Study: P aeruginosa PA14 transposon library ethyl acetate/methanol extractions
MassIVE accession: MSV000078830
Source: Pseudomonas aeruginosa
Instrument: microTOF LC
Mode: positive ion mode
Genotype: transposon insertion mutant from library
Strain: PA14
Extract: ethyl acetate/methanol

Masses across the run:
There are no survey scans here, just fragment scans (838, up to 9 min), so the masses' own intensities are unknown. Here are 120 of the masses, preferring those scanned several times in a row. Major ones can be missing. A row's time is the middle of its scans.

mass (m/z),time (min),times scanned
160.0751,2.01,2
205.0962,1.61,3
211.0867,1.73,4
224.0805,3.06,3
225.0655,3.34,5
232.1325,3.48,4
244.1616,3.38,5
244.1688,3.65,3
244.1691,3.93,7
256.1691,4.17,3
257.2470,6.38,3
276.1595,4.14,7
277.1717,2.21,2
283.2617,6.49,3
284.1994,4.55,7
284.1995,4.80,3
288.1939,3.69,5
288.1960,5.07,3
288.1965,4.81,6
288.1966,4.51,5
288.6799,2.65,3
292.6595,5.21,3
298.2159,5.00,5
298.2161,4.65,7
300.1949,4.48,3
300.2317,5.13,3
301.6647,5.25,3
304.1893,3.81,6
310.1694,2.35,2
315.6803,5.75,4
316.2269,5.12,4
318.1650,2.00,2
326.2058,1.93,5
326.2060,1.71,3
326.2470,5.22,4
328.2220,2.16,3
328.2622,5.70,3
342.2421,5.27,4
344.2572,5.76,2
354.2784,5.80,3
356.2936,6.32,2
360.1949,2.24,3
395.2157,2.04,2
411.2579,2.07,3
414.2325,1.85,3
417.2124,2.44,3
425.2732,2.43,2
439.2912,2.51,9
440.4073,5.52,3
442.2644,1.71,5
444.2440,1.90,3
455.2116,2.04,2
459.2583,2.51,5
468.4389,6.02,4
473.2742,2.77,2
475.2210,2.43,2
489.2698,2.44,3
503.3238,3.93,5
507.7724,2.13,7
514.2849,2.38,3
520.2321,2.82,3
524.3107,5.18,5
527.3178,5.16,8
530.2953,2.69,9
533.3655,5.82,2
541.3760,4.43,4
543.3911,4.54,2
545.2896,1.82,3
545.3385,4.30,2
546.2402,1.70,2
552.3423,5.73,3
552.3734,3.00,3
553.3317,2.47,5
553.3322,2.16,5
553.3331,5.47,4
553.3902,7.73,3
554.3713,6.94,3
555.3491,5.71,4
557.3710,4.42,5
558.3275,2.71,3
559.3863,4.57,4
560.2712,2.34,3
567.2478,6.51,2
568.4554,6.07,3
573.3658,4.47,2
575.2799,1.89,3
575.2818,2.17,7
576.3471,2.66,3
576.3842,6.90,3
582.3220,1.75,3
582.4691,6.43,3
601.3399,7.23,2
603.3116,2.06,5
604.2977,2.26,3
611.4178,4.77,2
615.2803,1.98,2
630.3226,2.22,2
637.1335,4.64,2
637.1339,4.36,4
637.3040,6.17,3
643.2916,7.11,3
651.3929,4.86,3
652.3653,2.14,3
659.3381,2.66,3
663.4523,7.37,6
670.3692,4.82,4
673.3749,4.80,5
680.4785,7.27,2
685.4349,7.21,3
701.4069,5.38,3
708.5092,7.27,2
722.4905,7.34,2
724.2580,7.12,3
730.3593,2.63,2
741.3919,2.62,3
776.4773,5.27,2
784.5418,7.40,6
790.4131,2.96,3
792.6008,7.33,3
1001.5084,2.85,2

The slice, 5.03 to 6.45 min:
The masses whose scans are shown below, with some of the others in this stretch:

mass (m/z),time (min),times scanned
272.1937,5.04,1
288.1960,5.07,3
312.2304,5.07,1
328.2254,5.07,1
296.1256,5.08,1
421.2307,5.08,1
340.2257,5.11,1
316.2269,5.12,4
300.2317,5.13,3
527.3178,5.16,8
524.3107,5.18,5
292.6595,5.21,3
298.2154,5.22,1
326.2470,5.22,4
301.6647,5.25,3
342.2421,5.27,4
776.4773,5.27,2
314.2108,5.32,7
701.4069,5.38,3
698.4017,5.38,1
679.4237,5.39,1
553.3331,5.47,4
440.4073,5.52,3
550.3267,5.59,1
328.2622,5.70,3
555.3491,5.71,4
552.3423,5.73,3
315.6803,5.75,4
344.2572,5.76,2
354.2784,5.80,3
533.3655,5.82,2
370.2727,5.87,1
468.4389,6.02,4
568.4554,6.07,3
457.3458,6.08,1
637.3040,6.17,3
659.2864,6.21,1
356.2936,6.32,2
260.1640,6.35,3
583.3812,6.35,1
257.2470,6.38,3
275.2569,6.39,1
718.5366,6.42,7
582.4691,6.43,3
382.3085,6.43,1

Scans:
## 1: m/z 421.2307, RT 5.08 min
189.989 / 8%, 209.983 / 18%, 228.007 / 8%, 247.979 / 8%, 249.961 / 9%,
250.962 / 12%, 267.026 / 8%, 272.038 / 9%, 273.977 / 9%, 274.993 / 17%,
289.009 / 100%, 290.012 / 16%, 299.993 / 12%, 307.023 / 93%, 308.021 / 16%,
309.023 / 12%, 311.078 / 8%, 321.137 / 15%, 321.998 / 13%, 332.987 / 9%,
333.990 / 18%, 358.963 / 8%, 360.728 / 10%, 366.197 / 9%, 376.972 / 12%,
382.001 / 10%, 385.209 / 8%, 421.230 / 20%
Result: Tentative composition C18H39NaO7P+. This scan alone may not settle the call. Some main peaks are unassigned, so the spectrum may be mixed.

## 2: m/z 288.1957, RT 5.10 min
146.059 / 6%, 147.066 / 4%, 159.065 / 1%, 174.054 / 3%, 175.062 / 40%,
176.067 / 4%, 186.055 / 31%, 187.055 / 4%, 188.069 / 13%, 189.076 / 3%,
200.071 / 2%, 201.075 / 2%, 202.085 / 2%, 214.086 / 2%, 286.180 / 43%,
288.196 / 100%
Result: Ion formula C18H26NO2+; adduct and structure open.

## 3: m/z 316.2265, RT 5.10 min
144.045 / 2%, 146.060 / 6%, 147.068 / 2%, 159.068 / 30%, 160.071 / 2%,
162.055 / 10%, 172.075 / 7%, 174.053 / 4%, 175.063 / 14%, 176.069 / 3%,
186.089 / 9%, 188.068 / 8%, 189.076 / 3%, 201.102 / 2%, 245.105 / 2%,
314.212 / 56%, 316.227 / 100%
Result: Likely formula C20H29NO2 ([M+H]+, ion C20H30NO2+). (p = 0.98). Likely class: Quinolines and derivatives.
Ranked candidates for C20H29NO2 [M+H]+:
  1-hydroxy-2-undecylquinolin-4-one, CCCCCCCCCCCc1cc(=O)c2ccccc2n1O, p=50%
  3-hydroxy-2-undecyl-1H-quinolin-4-one, CCCCCCCCCCCc1[nH]c2ccccc2c(=O)c1O, p=7%
  2-decyl-1-hydroxy-3-methylquinolin-4-one, CCCCCCCCCCc1c(C)c(=O)c2ccccc2n1O, p=4%
  none of these, p=39%
Peak formulas, by exact mass:
  m/z 316.227 C20H30NO2+ precursor
  m/z 186.089 C12H12NO+
  m/z 174.053 C10H8NO2+
  m/z 172.075 C11H10NO+
  m/z 162.055 C9H8NO2+
  m/z 146.060 C9H8NO+

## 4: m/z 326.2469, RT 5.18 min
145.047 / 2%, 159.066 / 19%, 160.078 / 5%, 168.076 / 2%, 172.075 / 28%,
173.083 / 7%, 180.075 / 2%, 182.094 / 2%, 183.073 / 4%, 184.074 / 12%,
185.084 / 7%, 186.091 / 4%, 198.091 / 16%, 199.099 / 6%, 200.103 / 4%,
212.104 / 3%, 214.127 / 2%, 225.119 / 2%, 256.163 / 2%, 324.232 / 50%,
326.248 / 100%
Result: Likely formula C22H31NO ([M+H]+, ion C22H32NO+). (p = 0.92).
Peak formulas, by exact mass:
  m/z 326.248 C22H32NO+ precursor
  m/z 198.091 C13H12NO+
  m/z 186.091 C12H12NO+
  m/z 172.075 C11H10NO+

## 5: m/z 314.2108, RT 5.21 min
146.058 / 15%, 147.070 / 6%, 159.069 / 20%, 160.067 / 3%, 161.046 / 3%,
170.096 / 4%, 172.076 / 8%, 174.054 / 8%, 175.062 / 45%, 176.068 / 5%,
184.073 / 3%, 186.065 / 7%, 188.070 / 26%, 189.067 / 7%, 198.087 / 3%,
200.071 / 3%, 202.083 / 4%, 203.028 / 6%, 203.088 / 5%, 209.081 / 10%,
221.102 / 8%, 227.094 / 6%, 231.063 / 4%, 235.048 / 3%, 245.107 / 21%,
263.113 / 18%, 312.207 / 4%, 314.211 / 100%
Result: Likely formula C20H27NO2 ([M+H]+, ion C20H28NO2+). (p = 0.83). Likely class: Quinolines and derivatives.
Ranked candidates for C20H27NO2 [M+H]+:
  1-hydroxy-2-[(Z)-undec-4-enyl]quinolin-4-one, CCCCCCC=CCCCc1cc(=O)c2ccccc2n1O, p=20%
  1-methoxy-3-methyl-2-[(E)-non-2-enyl]quinolin-4-one, CCCCCCC=CCc1c(C)c(=O)c2ccccc2n1OC, p=9%
  2-((Z)-undec-4'-enyl)-4-hydroxyquinoline N-oxide, CCCCCCC=CCCCc1cc(O)c2ccccc2[n+]1[O-], p=4%
  none of these, p=67%
Peak formulas, by exact mass:
  m/z 200.071 C12H10NO2+
  m/z 188.070 C11H10NO2+
  m/z 174.054 C10H8NO2+
  m/z 172.076 C11H10NO+
  m/z 170.096 C12H12N+
  m/z 146.058 C9H8NO+

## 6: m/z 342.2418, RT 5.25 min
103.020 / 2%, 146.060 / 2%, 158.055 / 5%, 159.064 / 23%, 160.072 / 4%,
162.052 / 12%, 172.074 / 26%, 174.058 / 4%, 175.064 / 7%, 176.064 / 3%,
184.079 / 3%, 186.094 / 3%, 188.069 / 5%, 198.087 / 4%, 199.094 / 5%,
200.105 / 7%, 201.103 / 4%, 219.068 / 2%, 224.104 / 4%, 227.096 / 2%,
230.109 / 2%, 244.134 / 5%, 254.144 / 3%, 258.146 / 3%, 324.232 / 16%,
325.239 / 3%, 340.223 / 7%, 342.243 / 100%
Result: Tentative composition C22H32NO2+. This scan alone may not settle the call.

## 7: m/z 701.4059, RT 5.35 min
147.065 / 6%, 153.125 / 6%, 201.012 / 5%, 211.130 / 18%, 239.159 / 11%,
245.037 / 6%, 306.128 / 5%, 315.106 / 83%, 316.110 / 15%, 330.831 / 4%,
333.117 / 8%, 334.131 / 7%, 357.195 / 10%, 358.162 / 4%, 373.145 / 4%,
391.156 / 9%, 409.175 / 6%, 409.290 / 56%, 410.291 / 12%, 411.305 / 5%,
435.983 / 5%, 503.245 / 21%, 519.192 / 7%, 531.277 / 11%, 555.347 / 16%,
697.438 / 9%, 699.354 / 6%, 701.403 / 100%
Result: [M+Na]+ of C34H62O13; a weak lead is CCCCCCCCCC(CC(=O)O)OC(=O)CC(CCCCCCC)OC1OC(C)C(O)C(O)C1OC1OC(C)C(O)C(O)C1O or something close to it. (p = 0.52).
Ranked candidates for C34H62O13 [M+Na]+:
  CCCCCCCCCC(CC(=O)O)OC(=O)CC(CCCCCCC)OC1OC(C)C(O)C(O)C1OC1OC(C)C(O)C(O)C1O, p=38%
  none of these, p=62%
Peak formulas, by exact mass:
  m/z 701.403 C34H62NaO13+ precursor
  m/z 555.347 C28H52NaO9+
  m/z 411.305 C22H44NaO5+
  m/z 409.290 C22H42NaO5+
  m/z 409.175 C17H29O11+
  m/z 239.159 C12H24NaO3+
  m/z 211.130 C10H20NaO3+
  m/z 153.125 C8H18NaO+
  m/z 147.065 C6H11O4+

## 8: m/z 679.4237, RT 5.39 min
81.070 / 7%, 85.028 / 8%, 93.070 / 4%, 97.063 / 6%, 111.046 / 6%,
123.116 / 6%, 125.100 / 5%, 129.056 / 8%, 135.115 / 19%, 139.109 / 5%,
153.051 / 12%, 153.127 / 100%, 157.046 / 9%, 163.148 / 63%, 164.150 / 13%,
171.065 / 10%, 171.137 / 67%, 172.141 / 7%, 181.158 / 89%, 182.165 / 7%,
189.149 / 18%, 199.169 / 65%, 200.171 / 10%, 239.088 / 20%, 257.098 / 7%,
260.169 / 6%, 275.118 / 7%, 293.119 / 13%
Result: Elutes with scan 7, and the two masses fit one molecule, C34H62O13, as [M+Na]+ there and [M+H]+ here. Going by this scan only: [M+H]+ of C34H62O13; a weak lead is CCCCCCCCCC(CC(=O)OC(CCCCCCC)CC(=O)O)OC1OC(C)C(O)C(O)C1OC1OC(C)C(O)C(O)C1O or something close to it. (p = 0.52).
Ranked candidates for C34H62O13 [M+H]+:
  CCCCCCCCCC(CC(=O)OC(CCCCCCC)CC(=O)O)OC1OC(C)C(O)C(O)C1OC1OC(C)C(O)C(O)C1O, p=18%
  CCCCCCCCCC(CC(=O)O)OC(=O)CC(CCCCCCC)OC1OC(C)C(O)C(O)C1OC1OC(C)C(O)C(O)C1O, p=14%
  none of these, p=68%
Peak formulas, by exact mass:
  m/z 293.119 C19H17O3+
  m/z 257.098 C19H13O+
  m/z 239.088 C19H11+
  m/z 199.169 C12H23O2+
  m/z 189.149 C10H21O3+
  m/z 181.158 C12H21O+
  m/z 171.137 C10H19O2+
  m/z 171.065 C8H11O4+
  m/z 163.148 C12H19+
  m/z 153.127 C10H17O+
  m/z 135.115 C10H15+
  m/z 129.056 C6H9O3+
  m/z 123.116 C9H15+
  m/z 111.046 C6H7O2+
  m/z 97.063 C6H9O+
  m/z 93.070 C7H9+
  m/z 85.028 C4H5O2+
  m/z 81.070 C6H9+

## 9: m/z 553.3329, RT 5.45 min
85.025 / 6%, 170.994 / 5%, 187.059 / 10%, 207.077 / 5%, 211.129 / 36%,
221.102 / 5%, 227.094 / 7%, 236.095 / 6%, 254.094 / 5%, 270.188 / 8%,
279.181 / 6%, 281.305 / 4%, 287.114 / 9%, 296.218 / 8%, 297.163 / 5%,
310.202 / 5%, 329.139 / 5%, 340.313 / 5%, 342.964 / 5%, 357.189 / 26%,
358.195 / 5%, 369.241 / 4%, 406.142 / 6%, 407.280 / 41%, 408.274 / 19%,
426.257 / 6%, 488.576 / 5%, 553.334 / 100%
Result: Likely formula C28H50O9 ([M+Na]+, ion C28H50NaO9+). This scan alone may not settle the call. (p = 0.91).
Ranked candidates for C28H50O9 [M+Na]+:
  CCCCCCC=CCC(CC(=O)OC(CCCCCCC)CC(=O)O)OC1OC(C)C(O)C(O)C1O, p=18%
  CCCCCCCC=CC(CC(=O)O)OC(=O)CC(CCCCCCC)OC1OC(C)C(O)C(O)C1O (in silico), p=6%
  none of these, p=76%
Peak formulas, by exact mass:
  m/z 553.334 C28H50NaO9+ precursor
  m/z 287.114 C13H19O7+
  m/z 279.181 C13H27O6+
  m/z 227.094 C11H15O5+
  m/z 221.102 C9H17O6+
  m/z 211.129 C10H20NaO3+
  m/z 85.025 C2H6NaO2+

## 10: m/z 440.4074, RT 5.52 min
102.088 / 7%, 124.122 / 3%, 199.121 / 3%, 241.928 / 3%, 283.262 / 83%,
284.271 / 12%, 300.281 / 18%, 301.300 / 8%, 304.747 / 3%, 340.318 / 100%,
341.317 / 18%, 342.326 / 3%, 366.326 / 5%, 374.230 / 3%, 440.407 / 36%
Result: Likely formula C27H53NO3 ([M+H]+, ion C27H54NO3+). (p = 0.76).
Ranked candidates for C27H53NO3 [M+H]+:
  CCCCCCCCCCCCCCCC(=O)OCCN1C(C)(C)CC(O)CC1(C)C (in silico), p=17%
  none of these, p=83%
Peak formulas, by exact mass:
  m/z 440.407 C27H54NO3+ precursor
  m/z 341.317 C25H41+
  m/z 340.318 C21H42NO2+
  m/z 283.262 C18H35O2+

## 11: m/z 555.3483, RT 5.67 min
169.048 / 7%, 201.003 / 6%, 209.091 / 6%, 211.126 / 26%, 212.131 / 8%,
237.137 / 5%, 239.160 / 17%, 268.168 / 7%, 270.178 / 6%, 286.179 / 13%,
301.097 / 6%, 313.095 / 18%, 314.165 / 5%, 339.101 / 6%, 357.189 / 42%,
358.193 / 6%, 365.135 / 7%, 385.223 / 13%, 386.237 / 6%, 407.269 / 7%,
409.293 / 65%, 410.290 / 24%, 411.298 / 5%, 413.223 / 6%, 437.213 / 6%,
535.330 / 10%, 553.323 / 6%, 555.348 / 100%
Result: Likely formula C28H52O9 ([M+Na]+, ion C28H52NaO9+). This scan alone may not settle the call. (p = 0.80).
Ranked candidates for C28H52O9 [M+Na]+:
  CCCCCCCCCC(CC(=O)O)OC(=O)CC(CCCCCCC)OC1OC(C)C(O)C(O)C1O, p=30%
  CCCCCCCCCC(CC(=O)OC(CCCCCCC)CC(=O)O)OC1OC(C)C(O)C(O)C1O, p=10%
  none of these, p=60%
Peak formulas, by exact mass:
  m/z 555.348 C28H52NaO9+ precursor
  m/z 409.293 C22H42NaO5+
  m/z 239.160 C12H24NaO3+

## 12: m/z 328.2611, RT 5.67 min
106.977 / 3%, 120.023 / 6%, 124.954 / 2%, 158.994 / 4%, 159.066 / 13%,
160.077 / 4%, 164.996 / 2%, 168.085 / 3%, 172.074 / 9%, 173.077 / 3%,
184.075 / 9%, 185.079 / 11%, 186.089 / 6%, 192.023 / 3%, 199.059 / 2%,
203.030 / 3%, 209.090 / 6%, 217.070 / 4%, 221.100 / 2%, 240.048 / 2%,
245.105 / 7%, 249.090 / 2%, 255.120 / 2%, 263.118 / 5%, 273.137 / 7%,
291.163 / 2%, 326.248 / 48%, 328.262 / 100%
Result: Tentative composition C22H34NO+. This scan alone may not settle the call.

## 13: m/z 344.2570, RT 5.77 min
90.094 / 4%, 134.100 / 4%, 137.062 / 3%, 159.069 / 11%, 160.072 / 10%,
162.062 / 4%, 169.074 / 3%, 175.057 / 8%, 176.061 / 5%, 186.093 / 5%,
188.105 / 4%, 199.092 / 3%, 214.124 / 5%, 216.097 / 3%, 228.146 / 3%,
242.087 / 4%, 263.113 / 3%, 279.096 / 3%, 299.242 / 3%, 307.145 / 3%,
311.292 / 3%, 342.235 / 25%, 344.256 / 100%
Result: Ion formula C22H34NO2+; adduct and structure open. This scan alone may not settle the call.

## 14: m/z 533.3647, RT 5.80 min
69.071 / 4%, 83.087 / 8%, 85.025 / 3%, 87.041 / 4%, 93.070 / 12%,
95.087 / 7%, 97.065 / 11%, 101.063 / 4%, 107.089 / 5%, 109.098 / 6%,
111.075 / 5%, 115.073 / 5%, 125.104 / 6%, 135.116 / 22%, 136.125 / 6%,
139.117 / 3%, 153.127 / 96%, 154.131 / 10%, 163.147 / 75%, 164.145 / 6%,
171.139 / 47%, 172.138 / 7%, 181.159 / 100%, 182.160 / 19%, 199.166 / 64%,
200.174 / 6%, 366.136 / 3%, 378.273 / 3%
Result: Likely formula C28H52O9 ([M+H]+, ion C28H53O9+). (p = 0.97).
Peak formulas, by exact mass:
  m/z 181.159 C12H21O+
  m/z 171.139 C10H19O2+
  m/z 163.147 C12H19+
  m/z 153.127 C10H17O+
  m/z 135.116 C10H15+
  m/z 97.065 C6H9O+
  m/z 95.087 C7H11+
  m/z 93.070 C7H9+
  m/z 83.087 C6H11+

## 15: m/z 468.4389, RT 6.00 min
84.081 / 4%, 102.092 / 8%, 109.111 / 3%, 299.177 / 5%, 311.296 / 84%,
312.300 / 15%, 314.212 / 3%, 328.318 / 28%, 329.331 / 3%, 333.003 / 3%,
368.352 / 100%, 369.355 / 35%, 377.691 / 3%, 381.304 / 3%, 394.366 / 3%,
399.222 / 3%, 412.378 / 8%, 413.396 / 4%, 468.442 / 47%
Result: [M+H]+ of C29H57NO3; a weak lead is CCCCCCCCCCCCCCCCCC(=O)OCCN1C(C)(C)CC(O)CC1(C)C or something close to it. (p = 0.60).
Peak formulas, by exact mass:
  m/z 468.442 C29H58NO3+ precursor
  m/z 413.396 C26H53O3+ (loss of C3H5N)
  m/z 412.378 C25H50NO3+ (loss of C4H8)
  m/z 368.352 C23H46NO2+
  m/z 328.318 C20H42NO2+
  m/z 311.296 C20H39O2+
  m/z 102.092 C5H12NO+

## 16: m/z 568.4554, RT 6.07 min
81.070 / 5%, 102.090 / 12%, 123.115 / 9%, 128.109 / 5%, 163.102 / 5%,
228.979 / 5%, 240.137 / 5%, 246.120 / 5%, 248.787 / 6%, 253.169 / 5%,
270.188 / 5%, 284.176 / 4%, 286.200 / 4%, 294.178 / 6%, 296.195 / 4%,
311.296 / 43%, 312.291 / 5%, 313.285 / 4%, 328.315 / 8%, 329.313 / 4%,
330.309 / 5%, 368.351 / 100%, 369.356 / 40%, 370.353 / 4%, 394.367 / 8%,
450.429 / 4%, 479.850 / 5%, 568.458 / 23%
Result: Likely formula C33H61NO6 ([M+H]+, ion C33H62NO6+). (p = 0.80).
Ranked candidates for C33H61NO6 [M+H]+:
  CCCCCCCCCCCCCCCCCC(=O)OCCN1C(C)(C)CC(OC(=O)CCC(=O)O)CC1(C)C (in silico), p=21%
  none of these, p=79%
Peak formulas, by exact mass:
  m/z 568.458 C33H62NO6+ precursor
  m/z 450.429 C29H56NO2+
  m/z 394.367 C25H48NO2+
  m/z 368.351 C23H46NO2+
  m/z 312.291 C19H38NO2+
  m/z 311.296 C20H39O2+
  m/z 286.200 C15H28NO4+
  m/z 270.188 C18H24NO+
  m/z 240.137 C16H18NO+
  m/z 128.109 C7H14NO+
  m/z 123.115 C9H15+
  m/z 102.090 C5H12NO+
  m/z 81.070 C6H9+

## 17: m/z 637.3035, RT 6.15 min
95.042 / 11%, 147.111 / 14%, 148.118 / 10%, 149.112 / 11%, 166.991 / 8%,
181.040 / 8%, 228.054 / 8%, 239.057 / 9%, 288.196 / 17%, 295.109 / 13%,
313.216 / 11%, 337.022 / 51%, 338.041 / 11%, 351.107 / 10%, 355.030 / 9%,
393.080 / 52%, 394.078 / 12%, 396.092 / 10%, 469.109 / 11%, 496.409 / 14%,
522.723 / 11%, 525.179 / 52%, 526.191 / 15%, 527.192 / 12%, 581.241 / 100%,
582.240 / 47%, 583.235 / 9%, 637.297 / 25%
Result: Tentative composition C23H46N6NaO13+. This scan alone may not settle the call. (p = 0.84).
Peak formulas, by exact mass:
  m/z 637.297 C23H46N6NaO13+ precursor
  m/z 581.241 C19H38N6NaO13+ (loss of C4H8)
  m/z 525.179 C15H30N6NaO13+
  m/z 469.109 C11H22N6NaO13+
  m/z 396.092 C12H18N3O12+
  m/z 394.078 C9H17N5NaO11+
  m/z 355.030 C6H12N4NaO12+

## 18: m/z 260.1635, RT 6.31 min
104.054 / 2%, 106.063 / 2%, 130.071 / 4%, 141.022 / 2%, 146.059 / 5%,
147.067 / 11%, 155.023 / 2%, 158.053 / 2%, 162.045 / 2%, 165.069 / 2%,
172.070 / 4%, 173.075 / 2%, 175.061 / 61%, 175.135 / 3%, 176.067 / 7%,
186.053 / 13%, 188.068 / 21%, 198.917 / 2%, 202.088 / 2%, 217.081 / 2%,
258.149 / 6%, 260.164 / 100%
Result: Likely formula C16H21NO2 ([M+H]+, ion C16H22NO2+). (p = 0.76).
Ranked candidates for C16H21NO2 [M+H]+:
  2-heptyl-3-hydroxy-4(1H)-Quinolone, CCCCCCCc1nc2ccccc2c(O)c1O, p=38%
  none of these, p=62%
Peak formulas, by exact mass:
  m/z 260.164 C16H22NO2+ precursor
  m/z 146.059 C9H8NO+

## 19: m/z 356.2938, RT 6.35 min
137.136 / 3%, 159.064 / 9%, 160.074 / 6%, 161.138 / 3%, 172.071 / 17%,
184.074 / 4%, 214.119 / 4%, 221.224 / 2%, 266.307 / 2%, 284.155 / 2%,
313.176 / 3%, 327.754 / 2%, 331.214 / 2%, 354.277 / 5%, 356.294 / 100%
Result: Ion formula C24H38NO+; adduct and structure open. This scan alone may not settle the call.

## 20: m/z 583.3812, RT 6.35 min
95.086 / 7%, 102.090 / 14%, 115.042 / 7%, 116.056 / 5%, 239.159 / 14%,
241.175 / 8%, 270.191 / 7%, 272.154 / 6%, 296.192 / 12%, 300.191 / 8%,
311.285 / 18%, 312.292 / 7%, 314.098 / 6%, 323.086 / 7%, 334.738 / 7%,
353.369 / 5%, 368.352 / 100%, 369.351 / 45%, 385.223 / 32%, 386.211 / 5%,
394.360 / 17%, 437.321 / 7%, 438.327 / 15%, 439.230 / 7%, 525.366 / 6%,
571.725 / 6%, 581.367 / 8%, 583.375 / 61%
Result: Ion formula C30H56NaO9+; adduct and structure open. This scan alone may not settle the call.

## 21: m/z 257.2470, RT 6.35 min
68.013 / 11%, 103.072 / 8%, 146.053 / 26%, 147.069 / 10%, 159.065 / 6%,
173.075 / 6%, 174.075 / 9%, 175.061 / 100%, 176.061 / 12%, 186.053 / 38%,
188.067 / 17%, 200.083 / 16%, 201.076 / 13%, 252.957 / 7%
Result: Tentative composition C16H33O2+. This scan alone may not settle the call. Some main peaks are unassigned, so the spectrum may be mixed.

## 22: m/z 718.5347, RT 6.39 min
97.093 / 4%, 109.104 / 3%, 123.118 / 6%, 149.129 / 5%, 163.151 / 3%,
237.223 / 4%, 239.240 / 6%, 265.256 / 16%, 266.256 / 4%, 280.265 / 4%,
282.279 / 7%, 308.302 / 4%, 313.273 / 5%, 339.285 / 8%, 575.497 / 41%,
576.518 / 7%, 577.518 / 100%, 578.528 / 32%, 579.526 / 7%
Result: Likely formula C39H76NO8P ([M+H]+, ion C39H77NO8P+). This scan alone may not settle the call. (p = 0.85).
Peak formulas, by exact mass:
  m/z 578.528 C33H73NO4P+
  m/z 577.518 C37H69O4+
  m/z 339.285 C21H39O3+
  m/z 313.273 C19H37O3+
  m/z 282.279 C18H36NO+
  m/z 123.118 C9H15+

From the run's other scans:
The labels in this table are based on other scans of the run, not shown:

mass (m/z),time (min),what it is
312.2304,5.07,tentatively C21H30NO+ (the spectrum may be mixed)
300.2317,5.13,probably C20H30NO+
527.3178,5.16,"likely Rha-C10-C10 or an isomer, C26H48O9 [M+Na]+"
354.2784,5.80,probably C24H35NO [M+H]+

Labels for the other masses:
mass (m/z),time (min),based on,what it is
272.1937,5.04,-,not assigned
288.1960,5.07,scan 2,probably C18H26NO2+
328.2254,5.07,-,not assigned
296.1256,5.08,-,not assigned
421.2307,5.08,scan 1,tentatively C18H39NaO7P+ (the spectrum may be mixed)
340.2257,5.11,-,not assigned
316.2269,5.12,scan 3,probably C20H29NO2 [M+H]+
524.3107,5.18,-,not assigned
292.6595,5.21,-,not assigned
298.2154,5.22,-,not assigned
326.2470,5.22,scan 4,probably C22H31NO [M+H]+
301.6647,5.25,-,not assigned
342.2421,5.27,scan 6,tentatively C22H32NO2+
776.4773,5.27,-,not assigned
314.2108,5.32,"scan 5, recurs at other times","probably C20H27NO2 [M+H]+ (perhaps background, or a peak's tail)"
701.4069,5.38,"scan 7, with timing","tentatively CCCCCCCCCC(CC(=O)O)OC(=O)CC(CCCCCCC)OC1OC(C)C(O)C(O)C1OC1OC(C)C(O)C(O)C1O or an isomer, C34H62O13 [M+Na]+, though it may just be [M+Na]+ of the molecule that gives 679.4237 (C34H62O13)"
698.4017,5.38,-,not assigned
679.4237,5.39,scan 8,"tentatively CCCCCCCCCC(CC(=O)OC(CCCCCCC)CC(=O)O)OC1OC(C)C(O)C(O)C1OC1OC(C)C(O)C(O)C1O or an isomer, C34H62O13 [M+H]+"
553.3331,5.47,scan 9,probably C28H50O9 [M+Na]+
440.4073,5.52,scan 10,probably C27H53NO3 [M+H]+
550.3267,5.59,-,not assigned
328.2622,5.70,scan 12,tentatively C22H34NO+
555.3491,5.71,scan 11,probably C28H52O9 [M+Na]+
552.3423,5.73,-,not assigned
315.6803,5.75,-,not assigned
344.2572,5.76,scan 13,probably C22H34NO2+
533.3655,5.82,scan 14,probably C28H52O9 [M+H]+
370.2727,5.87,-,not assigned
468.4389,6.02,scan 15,"tentatively CCCCCCCCCCCCCCCCCC(=O)OCCN1C(C)(C)CC(O)CC1(C)C or an isomer, C29H57NO3 [M+H]+, usually a lab contaminant"
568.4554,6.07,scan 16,probably C33H61NO6 [M+H]+
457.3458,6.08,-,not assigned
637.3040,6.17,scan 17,tentatively C23H46N6NaO13+
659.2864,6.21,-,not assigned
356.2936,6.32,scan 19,probably C24H38NO+
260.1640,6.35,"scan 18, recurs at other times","probably C16H21NO2 [M+H]+ (perhaps background, or a peak's tail)"
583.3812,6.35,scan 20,probably C30H56NaO9+
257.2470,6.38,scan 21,tentatively C16H33O2+ (the spectrum may be mixed)
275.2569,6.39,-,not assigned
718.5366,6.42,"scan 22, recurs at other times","probably C39H76NO8P [M+H]+ (perhaps background, or a peak's tail)"
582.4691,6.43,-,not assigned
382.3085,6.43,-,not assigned